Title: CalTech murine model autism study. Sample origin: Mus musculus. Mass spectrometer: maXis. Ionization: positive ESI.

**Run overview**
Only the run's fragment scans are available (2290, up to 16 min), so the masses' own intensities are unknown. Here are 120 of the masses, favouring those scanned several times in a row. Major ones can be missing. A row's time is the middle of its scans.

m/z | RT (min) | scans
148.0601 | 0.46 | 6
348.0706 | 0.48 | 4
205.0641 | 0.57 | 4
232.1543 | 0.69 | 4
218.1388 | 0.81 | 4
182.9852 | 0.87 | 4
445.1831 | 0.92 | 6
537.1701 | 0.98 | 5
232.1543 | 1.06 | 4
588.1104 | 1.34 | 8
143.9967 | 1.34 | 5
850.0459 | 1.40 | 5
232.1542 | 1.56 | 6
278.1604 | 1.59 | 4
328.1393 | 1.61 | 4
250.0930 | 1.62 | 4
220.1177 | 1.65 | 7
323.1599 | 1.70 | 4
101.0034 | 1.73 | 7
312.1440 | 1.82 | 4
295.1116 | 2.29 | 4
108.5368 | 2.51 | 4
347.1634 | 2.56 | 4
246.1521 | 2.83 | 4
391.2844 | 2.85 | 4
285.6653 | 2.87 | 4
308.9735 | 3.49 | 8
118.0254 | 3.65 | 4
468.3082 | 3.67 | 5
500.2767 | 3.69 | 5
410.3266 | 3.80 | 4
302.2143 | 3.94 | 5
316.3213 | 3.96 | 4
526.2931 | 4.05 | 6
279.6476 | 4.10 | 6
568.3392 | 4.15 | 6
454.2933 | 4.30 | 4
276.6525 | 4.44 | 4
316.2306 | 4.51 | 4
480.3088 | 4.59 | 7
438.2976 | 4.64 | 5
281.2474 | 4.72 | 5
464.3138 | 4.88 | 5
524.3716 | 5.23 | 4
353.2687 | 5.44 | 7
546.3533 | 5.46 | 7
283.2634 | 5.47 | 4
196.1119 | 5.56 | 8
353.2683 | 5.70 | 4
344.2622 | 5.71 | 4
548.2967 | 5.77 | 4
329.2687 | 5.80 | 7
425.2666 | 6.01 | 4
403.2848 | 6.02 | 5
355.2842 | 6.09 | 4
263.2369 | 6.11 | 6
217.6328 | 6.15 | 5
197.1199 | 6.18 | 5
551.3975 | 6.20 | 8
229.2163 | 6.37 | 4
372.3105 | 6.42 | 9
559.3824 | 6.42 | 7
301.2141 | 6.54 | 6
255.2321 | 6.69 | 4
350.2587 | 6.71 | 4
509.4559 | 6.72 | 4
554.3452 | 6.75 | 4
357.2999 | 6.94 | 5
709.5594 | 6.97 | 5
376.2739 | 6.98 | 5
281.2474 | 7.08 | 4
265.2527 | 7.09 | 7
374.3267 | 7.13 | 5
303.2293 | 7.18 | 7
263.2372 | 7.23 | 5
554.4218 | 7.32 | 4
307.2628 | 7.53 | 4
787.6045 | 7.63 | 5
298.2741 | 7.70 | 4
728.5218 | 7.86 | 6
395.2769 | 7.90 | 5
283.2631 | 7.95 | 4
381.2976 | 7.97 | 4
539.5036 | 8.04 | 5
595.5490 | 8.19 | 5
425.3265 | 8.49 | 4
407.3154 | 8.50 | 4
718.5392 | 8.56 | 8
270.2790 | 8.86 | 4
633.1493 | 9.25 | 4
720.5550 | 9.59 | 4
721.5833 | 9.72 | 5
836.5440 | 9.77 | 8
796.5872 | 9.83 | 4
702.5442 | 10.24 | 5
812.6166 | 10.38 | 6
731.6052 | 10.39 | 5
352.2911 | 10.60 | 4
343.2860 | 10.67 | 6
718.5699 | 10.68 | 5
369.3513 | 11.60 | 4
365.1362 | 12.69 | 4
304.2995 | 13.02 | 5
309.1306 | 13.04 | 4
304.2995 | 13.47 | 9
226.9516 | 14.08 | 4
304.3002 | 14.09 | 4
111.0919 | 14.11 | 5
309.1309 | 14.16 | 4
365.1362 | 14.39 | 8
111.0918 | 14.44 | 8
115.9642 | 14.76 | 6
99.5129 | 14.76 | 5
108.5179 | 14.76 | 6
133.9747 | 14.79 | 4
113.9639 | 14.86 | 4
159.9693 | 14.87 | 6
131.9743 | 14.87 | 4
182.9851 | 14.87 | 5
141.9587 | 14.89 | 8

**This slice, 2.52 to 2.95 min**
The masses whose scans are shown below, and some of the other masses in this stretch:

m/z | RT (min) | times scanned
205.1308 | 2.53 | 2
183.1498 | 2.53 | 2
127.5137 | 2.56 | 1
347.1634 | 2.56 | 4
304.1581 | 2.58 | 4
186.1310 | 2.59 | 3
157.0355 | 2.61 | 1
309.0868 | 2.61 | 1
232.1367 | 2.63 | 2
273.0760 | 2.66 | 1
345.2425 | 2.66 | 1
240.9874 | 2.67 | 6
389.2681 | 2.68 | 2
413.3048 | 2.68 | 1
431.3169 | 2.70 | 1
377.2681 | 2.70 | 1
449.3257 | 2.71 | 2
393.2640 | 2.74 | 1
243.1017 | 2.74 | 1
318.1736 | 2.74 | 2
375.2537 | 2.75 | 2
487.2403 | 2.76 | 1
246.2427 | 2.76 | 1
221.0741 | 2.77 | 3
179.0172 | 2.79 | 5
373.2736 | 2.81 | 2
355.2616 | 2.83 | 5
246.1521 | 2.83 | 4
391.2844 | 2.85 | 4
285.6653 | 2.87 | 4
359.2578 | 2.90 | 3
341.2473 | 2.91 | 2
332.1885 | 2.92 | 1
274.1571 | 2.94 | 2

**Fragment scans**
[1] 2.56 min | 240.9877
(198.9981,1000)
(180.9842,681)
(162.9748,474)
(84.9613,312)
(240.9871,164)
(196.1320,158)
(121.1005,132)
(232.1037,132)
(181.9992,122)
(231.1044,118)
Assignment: Ion formula probably C7H7FN2NaOS2+.

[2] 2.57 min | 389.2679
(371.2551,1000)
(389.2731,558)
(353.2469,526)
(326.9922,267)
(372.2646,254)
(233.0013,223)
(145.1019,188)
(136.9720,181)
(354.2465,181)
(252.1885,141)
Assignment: Losses from the precursor: 2 H2O to 353.2469. Small ions: 145.1019 C11H13+.

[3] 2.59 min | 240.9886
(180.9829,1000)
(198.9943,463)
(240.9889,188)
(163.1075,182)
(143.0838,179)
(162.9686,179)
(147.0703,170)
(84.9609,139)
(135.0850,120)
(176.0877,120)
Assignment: Reads as inorganic or metal-containing ion. A better scan would help confirm this.

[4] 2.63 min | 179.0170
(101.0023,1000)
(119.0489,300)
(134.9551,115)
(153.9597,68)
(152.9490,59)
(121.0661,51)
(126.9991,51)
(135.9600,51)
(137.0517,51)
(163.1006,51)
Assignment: Ion formula probably C4H12NaO2S2+. A better scan would help confirm this.
Peaks: m/z 134.9551 CH4NaO2S2+ loss of C3H8; m/z 101.0023 C2H6NaOS+ loss of C2H6OS

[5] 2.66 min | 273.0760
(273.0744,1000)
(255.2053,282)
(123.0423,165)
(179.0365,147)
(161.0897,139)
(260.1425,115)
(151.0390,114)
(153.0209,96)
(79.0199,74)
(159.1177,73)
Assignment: Unknown.

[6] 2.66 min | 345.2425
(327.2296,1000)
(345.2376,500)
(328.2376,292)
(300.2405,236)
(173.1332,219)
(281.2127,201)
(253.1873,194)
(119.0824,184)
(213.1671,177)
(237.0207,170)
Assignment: Small ions: 173.1332 C13H17+.

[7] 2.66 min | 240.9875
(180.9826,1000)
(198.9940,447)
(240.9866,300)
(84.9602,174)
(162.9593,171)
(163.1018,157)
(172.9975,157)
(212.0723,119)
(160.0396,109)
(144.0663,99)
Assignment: Reads as inorganic or metal-containing ion. A better scan would help confirm this.

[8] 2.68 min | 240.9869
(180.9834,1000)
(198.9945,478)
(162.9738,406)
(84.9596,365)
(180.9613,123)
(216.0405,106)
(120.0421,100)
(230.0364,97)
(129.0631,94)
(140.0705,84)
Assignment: Reads as inorganic or metal-containing ion.

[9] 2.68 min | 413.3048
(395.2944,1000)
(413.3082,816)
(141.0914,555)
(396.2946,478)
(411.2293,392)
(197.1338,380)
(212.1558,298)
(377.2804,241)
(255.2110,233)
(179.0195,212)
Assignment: Losses from the precursor: H2O to 395.2944. Small ions: 141.0914 C8H13O2+.

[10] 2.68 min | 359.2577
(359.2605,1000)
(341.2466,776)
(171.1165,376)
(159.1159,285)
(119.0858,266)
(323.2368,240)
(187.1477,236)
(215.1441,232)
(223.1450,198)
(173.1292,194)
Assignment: Ion formula C23H35O3+; adduct and structure open.

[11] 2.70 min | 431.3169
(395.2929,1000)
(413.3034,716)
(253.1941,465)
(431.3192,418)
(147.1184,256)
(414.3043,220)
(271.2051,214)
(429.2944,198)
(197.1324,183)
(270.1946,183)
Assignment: Ion formula probably C27H43O4+. Another ion of the same compound would help confirm this.

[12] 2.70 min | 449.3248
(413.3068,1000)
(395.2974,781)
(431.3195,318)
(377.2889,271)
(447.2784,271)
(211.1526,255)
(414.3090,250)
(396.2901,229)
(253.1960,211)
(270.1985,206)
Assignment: Ion formula C27H45O5+; adduct and structure open. A better scan would help confirm this.

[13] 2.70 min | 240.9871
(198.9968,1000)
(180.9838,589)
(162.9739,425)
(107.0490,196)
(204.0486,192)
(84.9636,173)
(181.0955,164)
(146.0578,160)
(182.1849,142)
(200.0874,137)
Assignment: Reads as inorganic or metal-containing ion. A better scan would help confirm this.

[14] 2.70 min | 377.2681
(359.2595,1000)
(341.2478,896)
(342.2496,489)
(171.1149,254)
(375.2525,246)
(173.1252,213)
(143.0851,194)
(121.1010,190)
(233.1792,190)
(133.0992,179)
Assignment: Ion formula C23H37O4+; adduct and structure open.

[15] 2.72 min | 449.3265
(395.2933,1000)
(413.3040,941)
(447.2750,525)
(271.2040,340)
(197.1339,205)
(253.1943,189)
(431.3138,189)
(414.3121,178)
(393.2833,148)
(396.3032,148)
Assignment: Ion formula C27H45O5+; adduct and structure open.

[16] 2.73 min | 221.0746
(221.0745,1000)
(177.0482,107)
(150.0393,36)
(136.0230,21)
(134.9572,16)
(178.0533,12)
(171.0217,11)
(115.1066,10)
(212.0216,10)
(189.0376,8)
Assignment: Likely formula C11H12N2OS ([M+H]+, ion C11H13N2OS+).
Ranked candidates for C11H12N2OS [M+H]+: 2-(4-Morpholinyl)benzothiazole, c1ccc2sc(N3CCOCC3)nc2c1, p=0.44; 1-(3-amino-4,6-dimethyl-2-thieno[2,3-b]pyridinyl)ethanone, CC(=O)c1sc2nc(C)cc(C)c2c1N, p=0.32; not listed, p=0.24
Peaks: m/z 221.0745 C11H13N2OS+ (precursor); m/z 177.0482 C9H9N2S+ loss of C2H4O

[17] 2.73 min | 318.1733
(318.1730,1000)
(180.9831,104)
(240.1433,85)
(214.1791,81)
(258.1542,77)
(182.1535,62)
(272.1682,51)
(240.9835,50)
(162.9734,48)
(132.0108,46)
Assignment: Losses from the precursor: CH2O2 to 272.1682.

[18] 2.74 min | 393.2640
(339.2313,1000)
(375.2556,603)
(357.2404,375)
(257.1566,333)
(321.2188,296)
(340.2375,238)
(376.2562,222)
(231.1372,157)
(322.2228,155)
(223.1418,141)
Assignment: Likely formula C23H36O5 ([M+H]+, ion C23H37O5+).

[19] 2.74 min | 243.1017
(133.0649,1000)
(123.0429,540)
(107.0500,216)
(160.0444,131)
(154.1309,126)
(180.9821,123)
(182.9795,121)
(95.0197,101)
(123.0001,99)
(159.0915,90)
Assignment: Unknown.

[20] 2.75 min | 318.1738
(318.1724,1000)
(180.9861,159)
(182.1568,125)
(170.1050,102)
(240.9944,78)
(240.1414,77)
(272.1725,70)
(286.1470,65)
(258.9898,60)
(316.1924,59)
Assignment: Losses from the precursor: CH4O to 286.1470.

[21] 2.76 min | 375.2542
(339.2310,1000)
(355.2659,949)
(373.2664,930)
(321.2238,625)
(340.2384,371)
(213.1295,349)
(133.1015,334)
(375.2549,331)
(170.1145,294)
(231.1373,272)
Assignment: Elutes with scan 18, and the two masses fit one molecule, C23H36O5, as [M+H]+ there and [M+H-H2O]+ here. The ion is then C23H35O4+.

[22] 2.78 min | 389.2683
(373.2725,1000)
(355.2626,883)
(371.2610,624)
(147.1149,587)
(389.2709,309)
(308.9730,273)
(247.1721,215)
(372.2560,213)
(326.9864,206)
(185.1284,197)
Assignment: Likely formula C24H36O4 ([M+H]+, ion C24H37O4+).

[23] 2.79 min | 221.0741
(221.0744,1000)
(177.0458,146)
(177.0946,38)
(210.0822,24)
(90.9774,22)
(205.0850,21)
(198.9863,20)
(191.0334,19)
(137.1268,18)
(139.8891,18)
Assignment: Ion formula C11H13N2OS+; adduct and structure open. A better scan would help confirm this.

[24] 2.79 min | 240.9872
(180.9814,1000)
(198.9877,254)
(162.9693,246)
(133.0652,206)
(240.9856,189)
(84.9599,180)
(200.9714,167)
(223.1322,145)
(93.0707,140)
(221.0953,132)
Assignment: Reads as inorganic or metal-containing ion. A better scan would help confirm this.

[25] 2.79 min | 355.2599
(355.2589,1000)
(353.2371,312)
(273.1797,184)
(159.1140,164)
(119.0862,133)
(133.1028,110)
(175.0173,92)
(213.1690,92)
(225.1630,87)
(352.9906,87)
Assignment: Small ions: 119.0862 C9H11+.

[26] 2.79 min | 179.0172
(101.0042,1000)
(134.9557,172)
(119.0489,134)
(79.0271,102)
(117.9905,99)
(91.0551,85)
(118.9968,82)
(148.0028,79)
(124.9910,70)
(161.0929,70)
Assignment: Ion formula C4H12NaO2S2+; adduct and structure open. A better scan would help confirm this.
Peaks: m/z 101.0042 C2H6NaOS+ loss of C2H6OS

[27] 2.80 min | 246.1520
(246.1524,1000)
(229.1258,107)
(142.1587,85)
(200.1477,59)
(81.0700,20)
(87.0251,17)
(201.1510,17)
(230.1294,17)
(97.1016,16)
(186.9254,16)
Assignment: Likely formula C12H23NO2S ([M+H]+, ion C12H24NO2S+). A better scan would help confirm this.
Peaks: m/z 246.1524 C12H24NO2S+ (precursor); m/z 229.1258 C12H21O2S+ loss of NH3; m/z 200.1477 C11H22NS+ loss of CH2O2; m/z 142.1587 C9H20N+ loss of C3H4O2S; m/z 97.1016 C7H13+ loss of C5H11NO2S; m/z 81.0700 C6H9+ loss of C6H15NO2S

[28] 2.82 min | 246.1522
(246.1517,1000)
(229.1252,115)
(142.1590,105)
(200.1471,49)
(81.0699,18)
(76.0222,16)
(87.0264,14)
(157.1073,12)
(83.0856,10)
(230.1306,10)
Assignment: [M+H]+ of C12H23NO2S; a weak lead is 2-octyl-1,3-thiazolidine-4-carboxylic acid, CCCCCCCCC1NC(C(=O)O)CS1 or something close to it. Class: Carboxylic acids and derivatives.
Ranked candidates for C12H23NO2S [M+H]+: 2-octyl-1,3-thiazolidine-4-carboxylic acid, CCCCCCCCC1NC(C(=O)O)CS1, p=0.41; not listed, p=0.59
Peaks: m/z 246.1517 C12H24NO2S+ (precursor); m/z 229.1252 C12H21O2S+ loss of NH3; m/z 200.1471 C11H22NS+ loss of CH2O2; m/z 142.1590 C9H20N+ loss of C3H4O2S; m/z 87.0264 C4H7S+ loss of C8H17NO2; m/z 83.0856 C6H11+ loss of C6H13NO2S; m/z 81.0699 C6H9+ loss of C6H15NO2S; m/z 76.0222 C2H6NS+ loss of C10H18O2

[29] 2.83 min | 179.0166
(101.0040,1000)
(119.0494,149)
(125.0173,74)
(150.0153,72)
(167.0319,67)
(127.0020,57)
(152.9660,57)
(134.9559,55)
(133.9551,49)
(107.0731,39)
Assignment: Ion formula C4H12NaO2S2+; adduct and structure open. A better scan would help confirm this.
Peaks: m/z 101.0040 C2H6NaOS+ loss of C2H6OS

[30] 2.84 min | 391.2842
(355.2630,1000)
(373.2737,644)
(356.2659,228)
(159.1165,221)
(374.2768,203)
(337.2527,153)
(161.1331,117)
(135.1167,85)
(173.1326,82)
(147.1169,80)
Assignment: Likely cholic acid, CC(CCC(=O)O)C1CCC2C3C(O)CC4CC(O)CCC4(C)C3CC(O)C12C or a close isomer (C24H40O5, [M+H-H2O]+).
Ranked candidates: cholic acid, CC(CCC(=O)O)C1CCC2C3C(O)CC4CC(O)CCC4(C)C3CC(O)C12C as [M+H-H2O]+, p=0.18; CC(CCC(=O)O)C1CCC2C3CCC4CC(O)CCC4(C)C34OC4CC12C as [M+H]+, p=0.04; 3beta-Hydroxy-11-oxo-5beta-cholan-24-oic Acid, CC(CCC(=O)O)C1CCC2C3CCC4CC(O)CCC4(C)C3C(=O)CC12C as [M+H]+, p=0.04; CC(CCC(=O)O)C1CCC2C3C(O)CC4CC(O)CCC4(C)C3C(O)CC12C as [M+H-H2O]+, p=0.04; 3alpha,12alpha,15alpha-Trihydroxy-5beta-cholan-24-oic Acid, CC(CCC(=O)O)C1CC(O)C2C3CCC4CC(O)CCC4(C)C3CC(O)C12C as [M+H-H2O]+, p=0.04; not listed, p=0.66
Peaks: m/z 373.2737 C24H37O3+ loss of H2O; m/z 355.2630 C24H35O2+ loss of 2 H2O; m/z 337.2527 C24H33O+ loss of 3 H2O; m/z 173.1326 C13H17+; m/z 161.1331 C12H17+; m/z 159.1165 C12H15+; m/z 147.1169 C11H15+; m/z 135.1167 C10H15+

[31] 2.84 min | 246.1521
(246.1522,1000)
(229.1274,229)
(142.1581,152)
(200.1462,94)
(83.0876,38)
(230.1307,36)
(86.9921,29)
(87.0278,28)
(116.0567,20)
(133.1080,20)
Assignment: Ion formula probably C12H24NO2S+. A better scan would help confirm this.

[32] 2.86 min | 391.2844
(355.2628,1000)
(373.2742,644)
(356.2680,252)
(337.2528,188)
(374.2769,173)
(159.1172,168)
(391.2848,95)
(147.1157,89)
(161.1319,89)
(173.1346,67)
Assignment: Likely cholic acid, CC(CCC(=O)O)C1CCC2C3C(O)CC4CC(O)CCC4(C)C3CC(O)C12C or a close isomer (C24H40O5, [M+H-H2O]+).
Ranked candidates: cholic acid, CC(CCC(=O)O)C1CCC2C3C(O)CC4CC(O)CCC4(C)C3CC(O)C12C as [M+H-H2O]+, p=0.18; CC(CCC(=O)O)C1CCC2C3CCC4CC(O)CCC4(C)C34OC4CC12C as [M+H]+, p=0.04; 3beta-Hydroxy-11-oxo-5beta-cholan-24-oic Acid, CC(CCC(=O)O)C1CCC2C3CCC4CC(O)CCC4(C)C3C(=O)CC12C as [M+H]+, p=0.04; CC(CCC(=O)O)C1CCC2C3C(O)CC4CC(O)CCC4(C)C3C(O)CC12C as [M+H-H2O]+, p=0.04; 3alpha,12alpha,15alpha-Trihydroxy-5beta-cholan-24-oic Acid, CC(CCC(=O)O)C1CC(O)C2C3CCC4CC(O)CCC4(C)C3CC(O)C12C as [M+H-H2O]+, p=0.04; not listed, p=0.66
Peaks: m/z 391.2848 C24H39O4+ (precursor); m/z 373.2742 C24H37O3+ loss of H2O; m/z 355.2628 C24H35O2+ loss of 2 H2O; m/z 337.2528 C24H33O+ loss of 3 H2O; m/z 161.1319 C12H17+; m/z 159.1172 C12H15+

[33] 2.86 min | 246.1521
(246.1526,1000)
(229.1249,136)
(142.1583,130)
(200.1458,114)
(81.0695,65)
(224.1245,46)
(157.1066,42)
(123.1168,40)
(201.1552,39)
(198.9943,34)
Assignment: Likely formula C12H23NO2S ([M+H]+, ion C12H24NO2S+).

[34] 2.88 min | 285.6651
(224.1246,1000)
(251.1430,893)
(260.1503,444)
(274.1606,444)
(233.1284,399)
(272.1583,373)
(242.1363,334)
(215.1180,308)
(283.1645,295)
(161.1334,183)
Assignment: No annotation.

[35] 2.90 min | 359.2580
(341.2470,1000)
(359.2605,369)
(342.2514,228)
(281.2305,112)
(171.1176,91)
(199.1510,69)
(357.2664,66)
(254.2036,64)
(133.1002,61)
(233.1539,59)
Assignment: Likely Norcholic acid, CC(CC(=O)O)C1CCC2C3C(O)CC4CC(O)CCC4(C)C3CC(O)C12C (C23H38O5, [M+H-2H2O]+).
Ranked candidates for C23H38O5 [M+H-2H2O]+: Norcholic acid, CC(CC(=O)O)C1CCC2C3C(O)CC4CC(O)CCC4(C)C3CC(O)C12C, p=0.74; Noravicholic acid, CC(CC(=O)O)C1C(O)CC2C3C(O)CC4CC(O)CCC4(C)C3CCC21C, p=0.05; not listed, p=0.21
Peaks: m/z 359.2605 C23H35O3+ (precursor); m/z 341.2470 C23H33O2+ loss of H2O; m/z 233.1539 C15H21O2+ loss of C8H14O; m/z 171.1176 C13H15+ loss of C10H20O3

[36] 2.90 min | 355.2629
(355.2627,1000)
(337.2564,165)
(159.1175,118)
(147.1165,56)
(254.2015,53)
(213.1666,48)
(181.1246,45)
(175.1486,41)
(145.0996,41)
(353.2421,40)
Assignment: Ion formula C24H35O2+; adduct and structure open. Possibly formed in the source.

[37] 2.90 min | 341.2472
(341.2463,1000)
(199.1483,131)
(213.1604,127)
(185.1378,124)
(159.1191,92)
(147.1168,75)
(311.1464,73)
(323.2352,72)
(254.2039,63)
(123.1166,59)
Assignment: Ion formula C23H33O2+; adduct and structure open.

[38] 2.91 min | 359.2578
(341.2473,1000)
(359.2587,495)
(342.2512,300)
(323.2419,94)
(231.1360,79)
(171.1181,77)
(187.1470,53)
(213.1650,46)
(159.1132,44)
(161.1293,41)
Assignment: Likely formula C23H34O3 ([M+H]+, ion C23H35O3+). A better scan would help confirm this.
Peaks: m/z 359.2587 C23H35O3+ (precursor); m/z 341.2473 C23H33O2+ loss of H2O; m/z 213.1650 C16H21+ loss of C7H14O3; m/z 171.1181 C13H15+ loss of C10H20O3

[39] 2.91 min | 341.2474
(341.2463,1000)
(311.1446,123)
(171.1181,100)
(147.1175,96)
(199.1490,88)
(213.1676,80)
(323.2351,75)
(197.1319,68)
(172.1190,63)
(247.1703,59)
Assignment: Ion formula probably C23H33O2+.

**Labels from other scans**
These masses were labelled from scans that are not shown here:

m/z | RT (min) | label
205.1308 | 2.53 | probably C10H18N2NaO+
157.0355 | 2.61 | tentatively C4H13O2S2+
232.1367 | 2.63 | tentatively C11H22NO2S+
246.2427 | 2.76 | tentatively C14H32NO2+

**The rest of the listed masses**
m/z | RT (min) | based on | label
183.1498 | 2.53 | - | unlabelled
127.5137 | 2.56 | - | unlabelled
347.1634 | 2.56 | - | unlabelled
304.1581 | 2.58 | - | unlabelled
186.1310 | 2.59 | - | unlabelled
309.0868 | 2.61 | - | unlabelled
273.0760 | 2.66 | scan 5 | unlabelled
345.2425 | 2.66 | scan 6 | unlabelled
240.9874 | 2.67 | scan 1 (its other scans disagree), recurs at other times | tentatively C7H7FN2NaOS2+ (perhaps background, or a peak's tail)
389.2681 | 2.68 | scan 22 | probably C24H36O4 [M+H]+
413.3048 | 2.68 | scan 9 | unlabelled
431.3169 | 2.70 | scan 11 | tentatively C27H43O4+
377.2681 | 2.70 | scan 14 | probably C23H37O4+
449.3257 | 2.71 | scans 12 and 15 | probably C27H45O5+
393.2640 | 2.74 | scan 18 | probably C23H36O5 [M+H]+
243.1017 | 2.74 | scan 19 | unlabelled
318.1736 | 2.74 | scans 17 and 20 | unlabelled
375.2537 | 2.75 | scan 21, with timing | probably [M+H-H2O]+ of the molecule that gives 393.2640 (C23H36O5)
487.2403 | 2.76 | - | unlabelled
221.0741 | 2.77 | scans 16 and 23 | probably C11H12N2OS [M+H]+
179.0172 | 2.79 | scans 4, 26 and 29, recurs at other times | tentatively C4H12NaO2S2+ (perhaps background, or a peak's tail)
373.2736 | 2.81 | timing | probably [M+H-2H2O]+ of the molecule that gives 391.2844 (likely cholic acid or an isomer)
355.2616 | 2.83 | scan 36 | probably C24H35O2+
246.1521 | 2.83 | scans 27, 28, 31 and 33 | tentatively 2-octyl-1,3-thiazolidine-4-carboxylic acid or an isomer, C12H23NO2S [M+H]+
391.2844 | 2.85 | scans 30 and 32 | likely cholic acid or an isomer, C24H40O5 [M+H-H2O]+
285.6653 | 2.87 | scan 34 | unlabelled
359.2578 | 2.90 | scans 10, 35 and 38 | likely Norcholic acid, C23H38O5 [M+H-2H2O]+
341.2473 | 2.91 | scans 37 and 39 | probably C23H33O2+
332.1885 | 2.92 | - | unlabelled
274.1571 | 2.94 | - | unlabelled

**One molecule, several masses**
- At 2.74 min, 2 masses probably come from one molecule, C23H36O5: 393.2640 [M+H]+ and 375.2537 [M+H-H2O]+.
- At 2.85 min, 2 masses probably come from one molecule, likely cholic acid or an isomer (C24H40O5): 391.2844 [M+H-H2O]+ and 373.2736 [M+H-2H2O]+.